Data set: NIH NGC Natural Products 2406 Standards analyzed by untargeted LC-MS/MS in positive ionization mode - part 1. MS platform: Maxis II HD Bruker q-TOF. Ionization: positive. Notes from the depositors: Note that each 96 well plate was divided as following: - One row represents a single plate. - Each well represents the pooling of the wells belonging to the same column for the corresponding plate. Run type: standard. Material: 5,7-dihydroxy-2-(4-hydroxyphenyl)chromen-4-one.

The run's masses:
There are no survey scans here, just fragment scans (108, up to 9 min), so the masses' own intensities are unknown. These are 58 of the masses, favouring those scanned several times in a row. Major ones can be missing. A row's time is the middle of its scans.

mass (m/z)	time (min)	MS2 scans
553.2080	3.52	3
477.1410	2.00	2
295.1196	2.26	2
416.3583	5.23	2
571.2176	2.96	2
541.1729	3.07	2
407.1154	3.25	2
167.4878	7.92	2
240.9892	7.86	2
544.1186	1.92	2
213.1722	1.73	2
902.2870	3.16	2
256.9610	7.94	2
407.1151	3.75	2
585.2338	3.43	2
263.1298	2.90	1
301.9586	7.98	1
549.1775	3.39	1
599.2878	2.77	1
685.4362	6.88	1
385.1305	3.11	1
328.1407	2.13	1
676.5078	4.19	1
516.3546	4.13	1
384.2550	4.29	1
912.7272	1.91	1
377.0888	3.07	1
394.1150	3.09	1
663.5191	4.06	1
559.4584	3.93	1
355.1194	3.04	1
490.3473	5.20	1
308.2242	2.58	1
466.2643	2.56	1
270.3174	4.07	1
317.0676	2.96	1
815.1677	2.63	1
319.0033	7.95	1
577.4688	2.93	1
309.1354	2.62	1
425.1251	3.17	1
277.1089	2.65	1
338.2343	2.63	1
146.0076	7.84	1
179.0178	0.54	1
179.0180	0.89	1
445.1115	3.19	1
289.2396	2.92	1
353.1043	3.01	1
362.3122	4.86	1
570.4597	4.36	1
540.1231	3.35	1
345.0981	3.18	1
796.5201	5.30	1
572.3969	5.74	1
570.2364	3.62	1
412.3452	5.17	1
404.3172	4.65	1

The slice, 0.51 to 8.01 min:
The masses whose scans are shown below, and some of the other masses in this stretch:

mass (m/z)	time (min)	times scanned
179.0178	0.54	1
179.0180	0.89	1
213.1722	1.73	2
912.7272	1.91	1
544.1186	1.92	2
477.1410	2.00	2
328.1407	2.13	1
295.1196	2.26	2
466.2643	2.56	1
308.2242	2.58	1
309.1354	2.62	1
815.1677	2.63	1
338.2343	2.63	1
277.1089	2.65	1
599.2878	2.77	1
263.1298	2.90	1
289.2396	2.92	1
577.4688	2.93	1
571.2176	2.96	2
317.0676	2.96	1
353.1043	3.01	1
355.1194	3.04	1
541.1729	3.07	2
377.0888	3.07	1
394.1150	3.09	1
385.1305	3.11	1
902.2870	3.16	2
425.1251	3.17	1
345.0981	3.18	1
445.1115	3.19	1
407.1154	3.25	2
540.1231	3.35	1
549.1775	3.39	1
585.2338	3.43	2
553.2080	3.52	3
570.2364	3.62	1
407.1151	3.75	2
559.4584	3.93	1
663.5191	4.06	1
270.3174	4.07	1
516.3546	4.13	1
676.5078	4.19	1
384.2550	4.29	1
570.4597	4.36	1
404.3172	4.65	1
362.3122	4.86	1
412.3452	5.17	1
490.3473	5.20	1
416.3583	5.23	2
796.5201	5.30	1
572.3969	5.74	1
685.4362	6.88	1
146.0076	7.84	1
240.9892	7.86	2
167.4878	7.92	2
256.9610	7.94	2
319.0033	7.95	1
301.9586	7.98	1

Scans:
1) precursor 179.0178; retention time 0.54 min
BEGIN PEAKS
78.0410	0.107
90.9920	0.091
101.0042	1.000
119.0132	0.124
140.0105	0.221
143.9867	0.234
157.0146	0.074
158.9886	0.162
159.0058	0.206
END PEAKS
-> Best ion formula, uncertain: C4H12NaO2S2+. A better scan would help confirm this.

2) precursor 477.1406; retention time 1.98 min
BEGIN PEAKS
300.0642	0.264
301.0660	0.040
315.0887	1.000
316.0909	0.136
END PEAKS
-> Likely cirsimarin, COc1cc2oc(-c3ccc(OC4OC(CO)C(O)C(O)C4O)cc3)cc(=O)c2c(O)c1OC or a close isomer (C23H24O11, [M+H]+). Confidence 0.79.
Annotated peaks: 315.0887 C17H15O6+

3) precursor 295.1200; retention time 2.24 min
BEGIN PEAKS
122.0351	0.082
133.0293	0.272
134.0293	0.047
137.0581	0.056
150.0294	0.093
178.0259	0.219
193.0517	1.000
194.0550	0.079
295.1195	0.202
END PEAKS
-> C15H19O6+; most likely C15H18O6 as [M+H]+. No structure assigned. Confidence 0.99.
Annotated peaks: 133.0293 C8H5O2+; 137.0581 C8H9O2+; 193.0517 C10H9O4+; 295.1195 precursor

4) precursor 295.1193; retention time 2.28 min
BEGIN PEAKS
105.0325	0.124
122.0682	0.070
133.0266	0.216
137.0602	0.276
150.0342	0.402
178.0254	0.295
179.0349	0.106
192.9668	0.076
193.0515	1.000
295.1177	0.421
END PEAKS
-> C15H19O6+; most likely C15H18O6 as [M+H]+. No structure assigned. Confidence 0.97.
Annotated peaks: 105.0325 C7H5O+; 133.0266 C8H5O2+; 137.0602 C8H9O2+; 179.0349 C9H7O4+; 193.0515 C10H9O4+; 295.1177 precursor

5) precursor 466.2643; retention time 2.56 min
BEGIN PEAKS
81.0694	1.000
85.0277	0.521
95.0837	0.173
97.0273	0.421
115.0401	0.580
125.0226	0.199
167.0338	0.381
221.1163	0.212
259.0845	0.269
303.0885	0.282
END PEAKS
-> C21H40NO10+; most likely C21H36O10 as [M+NH4]+. No structure assigned. Confidence 0.79.
Annotated peaks: 81.0694 C6H9+; 85.0277 C4H5O2+; 95.0837 C7H11+; 97.0273 C5H5O2+; 115.0401 C5H7O3+; 125.0226 C6H5O3+; 167.0338 C8H7O4+; 221.1163 C13H17O3+

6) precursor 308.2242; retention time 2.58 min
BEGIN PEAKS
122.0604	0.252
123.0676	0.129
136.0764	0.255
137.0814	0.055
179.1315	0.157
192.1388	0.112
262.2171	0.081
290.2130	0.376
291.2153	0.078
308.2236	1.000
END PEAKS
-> C18H30NO3+; most likely C18H29NO3 as [M+H]+. No structure assigned. Confidence 0.99.
Annotated peaks: 122.0604 C7H8NO+; 136.0764 C8H10NO+; 192.1388 C12H18NO+; 262.2171 C17H28NO+ loss of CH2O2; 290.2130 C18H28NO2+ loss of H2O; 308.2236 precursor

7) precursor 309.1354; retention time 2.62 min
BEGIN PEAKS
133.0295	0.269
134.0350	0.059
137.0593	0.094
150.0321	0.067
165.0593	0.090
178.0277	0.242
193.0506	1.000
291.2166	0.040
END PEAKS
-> Tentatively COc1cc2ccc(=O)oc2cc1OCC(O)C(C)(C)OC (C16H20O6, [M+H]+). Confidence 0.60.
Structure candidates for C16H20O6 [M+H]+, most likely first: COc1cc2ccc(=O)oc2cc1OCC(O)C(C)(C)OC, p=60%; not listed, p=40%
Annotated peaks: 133.0295 C8H5O2+; 137.0593 C8H9O2+; 193.0506 C10H9O4+

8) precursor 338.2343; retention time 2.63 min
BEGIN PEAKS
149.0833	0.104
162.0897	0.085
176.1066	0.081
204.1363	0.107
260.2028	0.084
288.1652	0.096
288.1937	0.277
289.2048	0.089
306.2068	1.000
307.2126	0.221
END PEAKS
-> C19H32NO4+; most likely C19H31NO4 as [M+H]+. No structure assigned. Confidence 0.92.
Annotated peaks: 162.0897 C10H12NO+; 176.1066 C11H14NO+; 260.2028 C17H26NO+ loss of C2H6O3; 288.1937 C18H26NO2+; 306.2068 C18H28NO3+ loss of CH4O

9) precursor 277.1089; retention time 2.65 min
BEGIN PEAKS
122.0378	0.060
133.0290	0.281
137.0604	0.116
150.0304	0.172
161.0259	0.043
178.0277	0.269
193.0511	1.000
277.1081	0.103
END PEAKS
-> C15H17O5+; most likely C15H16O5 as [M+H]+. No structure assigned. Confidence 0.93.
Structure candidates for C15H16O5 [M+H]+, most likely first: 7-(2-hydroxy-3-methylbut-3-enoxy)-6-methoxychromen-2-one, C=C(C)C(O)COc1cc2oc(=O)ccc2cc1OC, p=7%; 7-[(3,3-dimethyloxiran-2-yl)methoxy]-6-methoxychromen-2-one, COc1cc2ccc(=O)oc2cc1OCC1OC1(C)C, p=4%; not listed, p=89%
Annotated peaks: 133.0290 C8H5O2+; 137.0604 C8H9O2+; 193.0511 C10H9O4+ loss of C5H8O; 277.1081 precursor

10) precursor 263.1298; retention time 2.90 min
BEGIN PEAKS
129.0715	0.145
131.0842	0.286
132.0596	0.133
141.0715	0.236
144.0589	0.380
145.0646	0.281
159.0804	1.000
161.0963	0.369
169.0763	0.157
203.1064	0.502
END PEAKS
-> C15H19O4+; most likely C15H18O4 as [M+H]+. No structure assigned. Confidence 0.72.
Annotated peaks: 129.0715 C10H9+; 131.0842 C10H11+; 141.0715 C11H9+; 145.0646 C10H9O+; 159.0804 C11H11O+; 161.0963 C11H13O+; 203.1064 C13H15O2+ loss of C2H4O2

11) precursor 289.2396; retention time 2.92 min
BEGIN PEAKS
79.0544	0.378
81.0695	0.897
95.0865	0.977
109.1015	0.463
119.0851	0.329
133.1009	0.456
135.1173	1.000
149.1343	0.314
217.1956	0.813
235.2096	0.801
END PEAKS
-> C16H33O4+; most likely C16H32O4 as [M+H]+. No structure assigned. Confidence 0.97.
Structure candidates for C16H32O4 [M+H]+, most likely first: 9,16-dihydroxy-palmitic acid, O=C(O)CCCCCCCC(O)CCCCCCCO, p=6%; 10,16-dihydroxyhexadecanoic acid, O=C(O)CCCCCCCCC(O)CCCCCCO, p=5%; 8,16-dihydroxyhexadecanoic acid, O=C(O)CCCCCCC(O)CCCCCCCCO, p=4%; not listed, p=85%
Annotated peaks: 79.0544 C6H7+; 81.0695 C6H9+; 95.0865 C7H11+; 109.1015 C8H13+; 119.0851 C9H11+; 133.1009 C10H13+; 135.1173 C10H15+; 149.1343 C11H17+; 217.1956 C16H25+

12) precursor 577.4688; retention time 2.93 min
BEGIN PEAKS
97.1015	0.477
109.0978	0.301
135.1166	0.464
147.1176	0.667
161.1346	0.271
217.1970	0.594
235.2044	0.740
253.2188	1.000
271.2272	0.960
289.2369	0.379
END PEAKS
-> Elutes with scan 11, and together they fit one molecule, C16H32O4, as [M+H]+ there and [2M+H]+ here. That would make the ion C32H65O8+.
Annotated peaks: 97.1015 C7H13+; 135.1166 C10H15+; 147.1176 C11H15+; 217.1970 C16H25+; 235.2044 C16H27O+; 253.2188 C16H29O2+; 271.2272 C16H31O3+; 289.2369 C16H33O4+

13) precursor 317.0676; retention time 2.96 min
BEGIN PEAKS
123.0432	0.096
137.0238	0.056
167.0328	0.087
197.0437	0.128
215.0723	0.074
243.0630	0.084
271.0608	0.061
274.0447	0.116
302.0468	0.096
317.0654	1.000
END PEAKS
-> Ion formula C16H13O7+; adduct and structure open. Confidence 0.99.
Annotated peaks: 123.0432 C7H7O2+; 137.0238 C7H5O3+; 167.0328 C8H7O4+; 197.0437 C9H9O5+; 215.0723 C13H11O3+; 243.0630 C14H11O4+ loss of C2H2O3; 271.0608 C15H11O5+ loss of CH2O2; 317.0654 precursor

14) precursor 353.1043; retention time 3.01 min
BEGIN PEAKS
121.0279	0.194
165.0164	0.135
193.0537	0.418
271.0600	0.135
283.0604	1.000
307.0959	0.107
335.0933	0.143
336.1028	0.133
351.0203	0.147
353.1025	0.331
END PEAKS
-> Best ion formula, uncertain: C20H17O6+. A better scan would help confirm this. Confidence 0.54.
Structure candidates for C20H18O7 [M+H-H2O]+, most likely first: Sesaminone, O=C(c1ccc2c(c1)OCO2)C1COC(c2ccc3c(c2)OCO3)C1CO, p=6%; paulownin, OC12COC(c3ccc4c(c3)OCO4)C1COC2c1ccc2c(c1)OCO2, p=4%; 4-Hydroxysesamin, OC1OC(c2ccc3c(c2)OCO3)C2COC(c3ccc4c(c3)OCO4)C12, p=4%; not listed, p=86%
Annotated peaks: 121.0279 C7H5O2+; 165.0164 C8H5O4+; 271.0600 C15H11O5+ loss of C5H6O; 283.0604 C16H11O5+ loss of C4H6O; 307.0959 C19H15O4+ loss of CH2O2; 335.0933 C20H15O5+ loss of H2O; 353.1025 precursor

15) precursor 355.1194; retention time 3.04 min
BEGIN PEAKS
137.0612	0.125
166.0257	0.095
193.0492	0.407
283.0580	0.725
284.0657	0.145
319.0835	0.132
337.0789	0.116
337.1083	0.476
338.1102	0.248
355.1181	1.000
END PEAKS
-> Best ion formula, uncertain: C20H19O6+. Confidence 0.52.
Structure candidates for C20H18O6 [M+H]+, most likely first: Gancaonin C, CC(=CCc1c(O)cc(O)c2c(=O)c(-c3ccc(O)cc3)coc12)CO, p=15%; CC1(C)Oc2c(c(O)cc3occ(-c4ccc(O)cc4)c(=O)c23)CC1O, p=3%; not listed, p=82%
Annotated peaks: 137.0612 C8H9O2+; 193.0492 C10H9O4+; 283.0580 C16H11O5+ loss of C4H8O; 337.1083 C20H17O5+ loss of H2O; 355.1181 precursor

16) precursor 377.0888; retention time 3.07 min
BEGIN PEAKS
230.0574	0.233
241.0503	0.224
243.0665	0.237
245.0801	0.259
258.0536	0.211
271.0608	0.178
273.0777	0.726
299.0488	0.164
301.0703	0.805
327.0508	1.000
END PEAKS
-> C18H17O9+; most likely C18H16O9 as [M+H]+. No structure assigned. Confidence 0.93.
Annotated peaks: 241.0503 C14H9O4+; 243.0665 C14H11O4+; 245.0801 C14H13O4+; 271.0608 C15H11O5+; 273.0777 C15H13O5+; 301.0703 C16H13O6+ loss of C2H4O3; 327.0508 C17H11O7+

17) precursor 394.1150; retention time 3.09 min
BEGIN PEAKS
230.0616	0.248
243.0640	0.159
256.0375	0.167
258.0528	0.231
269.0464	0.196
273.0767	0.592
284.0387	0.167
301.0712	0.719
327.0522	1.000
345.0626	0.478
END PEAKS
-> Comes out with scan 16, and together they fit one molecule, C18H16O9, as [M+H]+ there and [M+NH4]+ here. The ion is then C18H20NO9+.
Annotated peaks: 243.0640 C14H11O4+; 269.0464 C15H9O5+; 273.0767 C15H13O5+; 284.0387 C11H10NO8+; 301.0712 C16H13O6+ loss of C2H7NO3; 327.0522 C17H11O7+; 345.0626 C17H13O8+

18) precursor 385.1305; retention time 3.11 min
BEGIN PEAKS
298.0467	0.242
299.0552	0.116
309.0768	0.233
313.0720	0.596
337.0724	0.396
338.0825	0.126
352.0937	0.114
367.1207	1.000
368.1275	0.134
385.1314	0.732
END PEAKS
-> C21H21O7+; most likely C21H20O7 as [M+H]+. No structure assigned. Confidence 0.92. Class: Isoflavonoids.
Annotated peaks: 299.0552 C16H11O6+ loss of C5H10O; 309.0768 C18H13O5+ loss of C3H8O2; 313.0720 C17H13O6+ loss of C4H8O; 337.0724 C19H13O6+; 367.1207 C21H19O6+ loss of H2O; 385.1314 precursor

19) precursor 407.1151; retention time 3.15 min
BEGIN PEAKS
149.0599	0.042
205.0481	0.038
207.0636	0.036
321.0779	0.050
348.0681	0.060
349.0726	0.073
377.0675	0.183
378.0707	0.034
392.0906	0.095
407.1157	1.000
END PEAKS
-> Best ion formula, uncertain: C23H19O7+. Another ion of the same compound would help confirm this. Confidence 0.71.
Annotated peaks: 149.0599 C9H9O2+; 205.0481 C11H9O4+; 207.0636 C11H11O4+; 321.0779 C19H13O5+ loss of C4H6O2; 349.0726 C20H13O6+ loss of C3H6O; 377.0675 C21H13O7+ loss of C2H6; 407.1157 precursor

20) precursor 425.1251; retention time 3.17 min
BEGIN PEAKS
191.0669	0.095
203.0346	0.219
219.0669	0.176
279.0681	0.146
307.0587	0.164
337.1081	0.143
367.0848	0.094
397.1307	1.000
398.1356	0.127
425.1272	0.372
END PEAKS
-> Ion formula C23H21O8+; adduct and structure open. Confidence 1.00.
Structure candidates for C23H22O9 [M+H-H2O]+, most likely first: Villol, C=C(C)C1Cc2c(cc(O)c3c2OC2C(O)Oc4cc(OC)c(OC)cc4C2(O)C3=O)O1, p=27%; not listed, p=73%
Annotated peaks: 203.0346 C11H7O4+; 219.0669 C12H11O4+; 279.0681 C17H11O4+; 307.0587 C18H11O5+; 337.1081 C20H17O5+ loss of C3H4O3; 367.0848 C20H15O7+ loss of C3H6O; 397.1307 C22H21O7+ loss of CO; 425.1272 precursor

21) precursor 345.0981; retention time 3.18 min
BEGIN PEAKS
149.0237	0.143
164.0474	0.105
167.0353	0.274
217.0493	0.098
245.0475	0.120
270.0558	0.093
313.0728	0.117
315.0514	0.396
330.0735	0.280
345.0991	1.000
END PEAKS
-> C18H17O7+; most likely C18H16O7 as [M+H]+. No structure assigned. Confidence 0.94.
Annotated peaks: 149.0237 C8H5O3+; 167.0353 C8H7O4+; 217.0493 C12H9O4+; 313.0728 C17H13O6+ loss of CH4O; 315.0514 C16H11O7+ loss of C2H6; 345.0991 precursor

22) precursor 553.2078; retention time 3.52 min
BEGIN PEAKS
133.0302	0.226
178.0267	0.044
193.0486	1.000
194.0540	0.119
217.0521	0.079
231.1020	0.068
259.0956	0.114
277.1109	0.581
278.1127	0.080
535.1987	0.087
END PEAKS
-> Best ion formula, uncertain: C30H33O10+. Another ion of the same compound would help confirm this. Confidence 0.71.
Annotated peaks: 133.0302 C8H5O2+; 193.0486 C10H9O4+; 217.0521 C12H9O4+; 231.1020 C14H15O3+; 259.0956 C15H15O4+; 535.1987 C30H31O9+ loss of H2O

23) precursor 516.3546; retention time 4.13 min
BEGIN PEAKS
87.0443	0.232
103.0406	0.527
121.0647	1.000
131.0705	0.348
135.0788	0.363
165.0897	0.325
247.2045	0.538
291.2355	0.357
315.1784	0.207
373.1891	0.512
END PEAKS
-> Best ion formula, uncertain: C27H50NO8+. A better scan would help confirm this. Confidence 0.73.
Annotated peaks: 87.0443 C4H7O2+; 103.0406 C4H7O3+; 121.0647 C8H9O+; 131.0705 C6H11O3+; 135.0788 C9H11O+; 165.0897 C10H13O2+; 247.2045 C17H27O+; 315.1784 C16H27O6+; 373.1891 C18H29O8+

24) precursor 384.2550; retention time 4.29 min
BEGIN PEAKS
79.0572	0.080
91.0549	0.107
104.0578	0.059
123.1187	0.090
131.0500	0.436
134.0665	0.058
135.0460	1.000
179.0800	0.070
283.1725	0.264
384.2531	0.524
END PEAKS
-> Ion formula C24H34NO3+; adduct and structure open.

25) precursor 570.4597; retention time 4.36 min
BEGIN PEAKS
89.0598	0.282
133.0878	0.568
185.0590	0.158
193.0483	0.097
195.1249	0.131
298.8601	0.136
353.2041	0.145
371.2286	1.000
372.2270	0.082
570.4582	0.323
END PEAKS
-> Ion formula C29H64NO9+; adduct and structure open. Confidence 0.96.
Annotated peaks: 89.0598 C4H9O2+; 371.2286 C16H35O9+; 372.2270 C15H34NO9+; 570.4582 precursor

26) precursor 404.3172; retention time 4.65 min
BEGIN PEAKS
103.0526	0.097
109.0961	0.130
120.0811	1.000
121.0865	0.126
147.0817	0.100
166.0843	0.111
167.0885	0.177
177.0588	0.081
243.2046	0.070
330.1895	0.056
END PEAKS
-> Likely Phe-C16:0, CCCCCCCCCCCCCCCC(=O)NC(Cc1ccccc1)C(=O)O or a close isomer (C25H41NO3, [M+H]+). Confidence 0.76.
Annotated peaks: 103.0526 C8H7+; 120.0811 C8H10N+; 147.0817 C10H11O+; 166.0843 C9H12NO2+

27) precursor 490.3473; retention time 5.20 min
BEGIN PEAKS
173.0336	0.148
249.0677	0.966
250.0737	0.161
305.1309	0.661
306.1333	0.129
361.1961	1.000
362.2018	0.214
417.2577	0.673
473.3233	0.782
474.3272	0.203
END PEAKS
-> Best ion formula, uncertain: C29H49NO3P+. A better scan would help confirm this. Confidence 0.74.
Structure candidates for C29H45O3P [M+NH4]+, most likely first: bis(2,4-ditert-butylphenyl) methyl phosphite, COP(Oc1ccc(C(C)(C)C)cc1C(C)(C)C)Oc1ccc(C(C)(C)C)cc1C(C)(C)C, p=25%; CC(C)(C)c1ccc(OP(C)(=O)Oc2ccc(C(C)(C)C)cc2C(C)(C)C)c(C(C)(C)C)c1, p=7%; not listed, p=68%
Annotated peaks: 305.1309 C17H22O3P+; 361.1961 C21H30O3P+; 417.2577 C25H38O3P+ loss of C4H11N; 473.3233 C29H46O3P+ loss of NH3

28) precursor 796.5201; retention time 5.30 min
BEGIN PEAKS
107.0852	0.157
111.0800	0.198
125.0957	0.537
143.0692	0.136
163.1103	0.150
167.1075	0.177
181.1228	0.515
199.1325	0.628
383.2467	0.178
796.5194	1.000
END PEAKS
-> Ion formula C43H74NO12+; adduct and structure open. Confidence 1.00.
Annotated peaks: 107.0852 C8H11+; 111.0800 C7H11O+; 125.0957 C8H13O+; 143.0692 C7H11O3+; 163.1103 C11H15O+; 167.1075 C10H15O2+; 181.1228 C11H17O2+; 199.1325 C11H19O3+; 796.5194 precursor

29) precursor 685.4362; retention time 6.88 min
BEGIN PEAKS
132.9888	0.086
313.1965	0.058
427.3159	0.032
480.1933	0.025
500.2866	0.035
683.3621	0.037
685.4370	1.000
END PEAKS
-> Best ion formula, uncertain: C42H63NaO4P+. Another ion of the same compound would help confirm this.

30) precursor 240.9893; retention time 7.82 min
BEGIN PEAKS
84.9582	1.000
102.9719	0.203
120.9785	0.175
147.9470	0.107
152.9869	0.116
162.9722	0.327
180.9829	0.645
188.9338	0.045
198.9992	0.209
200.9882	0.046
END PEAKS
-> Likely inorganic or metal-containing ion. Confidence 0.80.

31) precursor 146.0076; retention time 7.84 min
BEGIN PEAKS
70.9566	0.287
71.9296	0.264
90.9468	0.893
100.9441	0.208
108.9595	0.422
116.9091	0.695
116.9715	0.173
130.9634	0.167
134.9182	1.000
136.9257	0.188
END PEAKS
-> Likely inorganic or metal-containing ion. A better scan would help confirm this. Confidence 0.78.

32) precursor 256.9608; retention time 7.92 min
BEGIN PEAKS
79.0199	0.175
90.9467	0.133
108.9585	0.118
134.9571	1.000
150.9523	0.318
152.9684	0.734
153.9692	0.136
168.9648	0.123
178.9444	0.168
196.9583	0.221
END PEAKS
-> Likely inorganic or metal-containing ion. Confidence 0.80.

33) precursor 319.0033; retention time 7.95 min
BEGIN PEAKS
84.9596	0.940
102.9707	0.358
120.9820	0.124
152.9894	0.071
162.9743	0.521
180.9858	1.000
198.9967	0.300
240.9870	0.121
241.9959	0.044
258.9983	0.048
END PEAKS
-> Likely inorganic or metal-containing ion. Confidence 0.80.

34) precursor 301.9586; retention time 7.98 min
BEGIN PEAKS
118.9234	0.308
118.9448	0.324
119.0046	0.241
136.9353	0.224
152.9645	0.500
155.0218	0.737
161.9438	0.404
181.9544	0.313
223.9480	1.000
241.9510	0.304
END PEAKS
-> Likely inorganic or metal-containing ion. A better scan would help confirm this. Confidence 0.75.

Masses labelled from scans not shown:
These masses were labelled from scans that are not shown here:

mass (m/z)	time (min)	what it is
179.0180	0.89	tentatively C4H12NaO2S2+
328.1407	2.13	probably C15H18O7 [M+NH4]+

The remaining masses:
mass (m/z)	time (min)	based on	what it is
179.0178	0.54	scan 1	tentatively C4H12NaO2S2+
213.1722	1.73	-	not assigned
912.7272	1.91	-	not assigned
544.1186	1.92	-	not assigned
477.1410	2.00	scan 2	likely cirsimarin or an isomer, C23H24O11 [M+H]+
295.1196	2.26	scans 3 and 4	probably C15H18O6 [M+H]+
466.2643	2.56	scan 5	probably C21H36O10 [M+NH4]+
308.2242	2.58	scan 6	probably C18H29NO3 [M+H]+
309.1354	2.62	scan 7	tentatively COc1cc2ccc(=O)oc2cc1OCC(O)C(C)(C)OC, C16H20O6 [M+H]+
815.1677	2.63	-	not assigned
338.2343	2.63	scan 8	probably C19H31NO4 [M+H]+
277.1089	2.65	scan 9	probably C15H16O5 [M+H]+
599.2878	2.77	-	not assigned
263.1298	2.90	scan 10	probably C15H18O4 [M+H]+
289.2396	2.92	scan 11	probably C16H32O4 [M+H]+
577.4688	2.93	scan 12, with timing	probably [2M+H]+ of the molecule that gives 289.2396 (C16H32O4)
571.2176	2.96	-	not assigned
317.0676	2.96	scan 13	C16H13O7+
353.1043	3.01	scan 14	tentatively C20H17O6+
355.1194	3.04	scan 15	tentatively C20H19O6+
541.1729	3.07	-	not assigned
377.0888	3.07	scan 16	probably C18H16O9 [M+H]+
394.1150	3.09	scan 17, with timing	probably [M+NH4]+ of the molecule that gives 377.0888 (C18H16O9)
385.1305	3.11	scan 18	probably C21H20O7 [M+H]+
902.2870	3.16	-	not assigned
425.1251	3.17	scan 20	C23H21O8+
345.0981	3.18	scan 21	probably C18H16O7 [M+H]+
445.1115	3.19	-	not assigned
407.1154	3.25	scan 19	tentatively C23H19O7+
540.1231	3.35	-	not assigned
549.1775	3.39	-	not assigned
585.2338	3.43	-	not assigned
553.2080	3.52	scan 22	tentatively C30H33O10+
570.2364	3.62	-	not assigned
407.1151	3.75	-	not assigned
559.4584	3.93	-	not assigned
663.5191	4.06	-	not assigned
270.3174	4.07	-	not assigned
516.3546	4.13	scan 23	tentatively C27H50NO8+
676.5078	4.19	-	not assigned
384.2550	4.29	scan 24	probably C24H34NO3+
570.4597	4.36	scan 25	C29H64NO9+
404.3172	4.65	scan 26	likely Phe-C16:0 or an isomer, C25H41NO3 [M+H]+
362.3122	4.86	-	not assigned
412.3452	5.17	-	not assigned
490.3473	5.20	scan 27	tentatively C29H49NO3P+
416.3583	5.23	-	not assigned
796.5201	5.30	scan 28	C43H74NO12+
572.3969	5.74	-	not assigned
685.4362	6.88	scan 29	tentatively C42H63NaO4P+
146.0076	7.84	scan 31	probably an inorganic or metal-containing ion
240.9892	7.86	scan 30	probably an inorganic or metal-containing ion
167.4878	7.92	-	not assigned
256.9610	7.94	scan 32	probably an inorganic or metal-containing ion
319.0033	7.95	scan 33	probably an inorganic or metal-containing ion
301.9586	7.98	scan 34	probably an inorganic or metal-containing ion

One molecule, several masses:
- At 2.92 min, 2 masses probably come from one molecule, C16H32O4: 289.2396 [M+H]+ and 577.4688 [2M+H]+.
- At 3.07 min, 2 masses probably come from one molecule, C18H16O9: 377.0888 [M+H]+ and 394.1150 [M+NH4]+.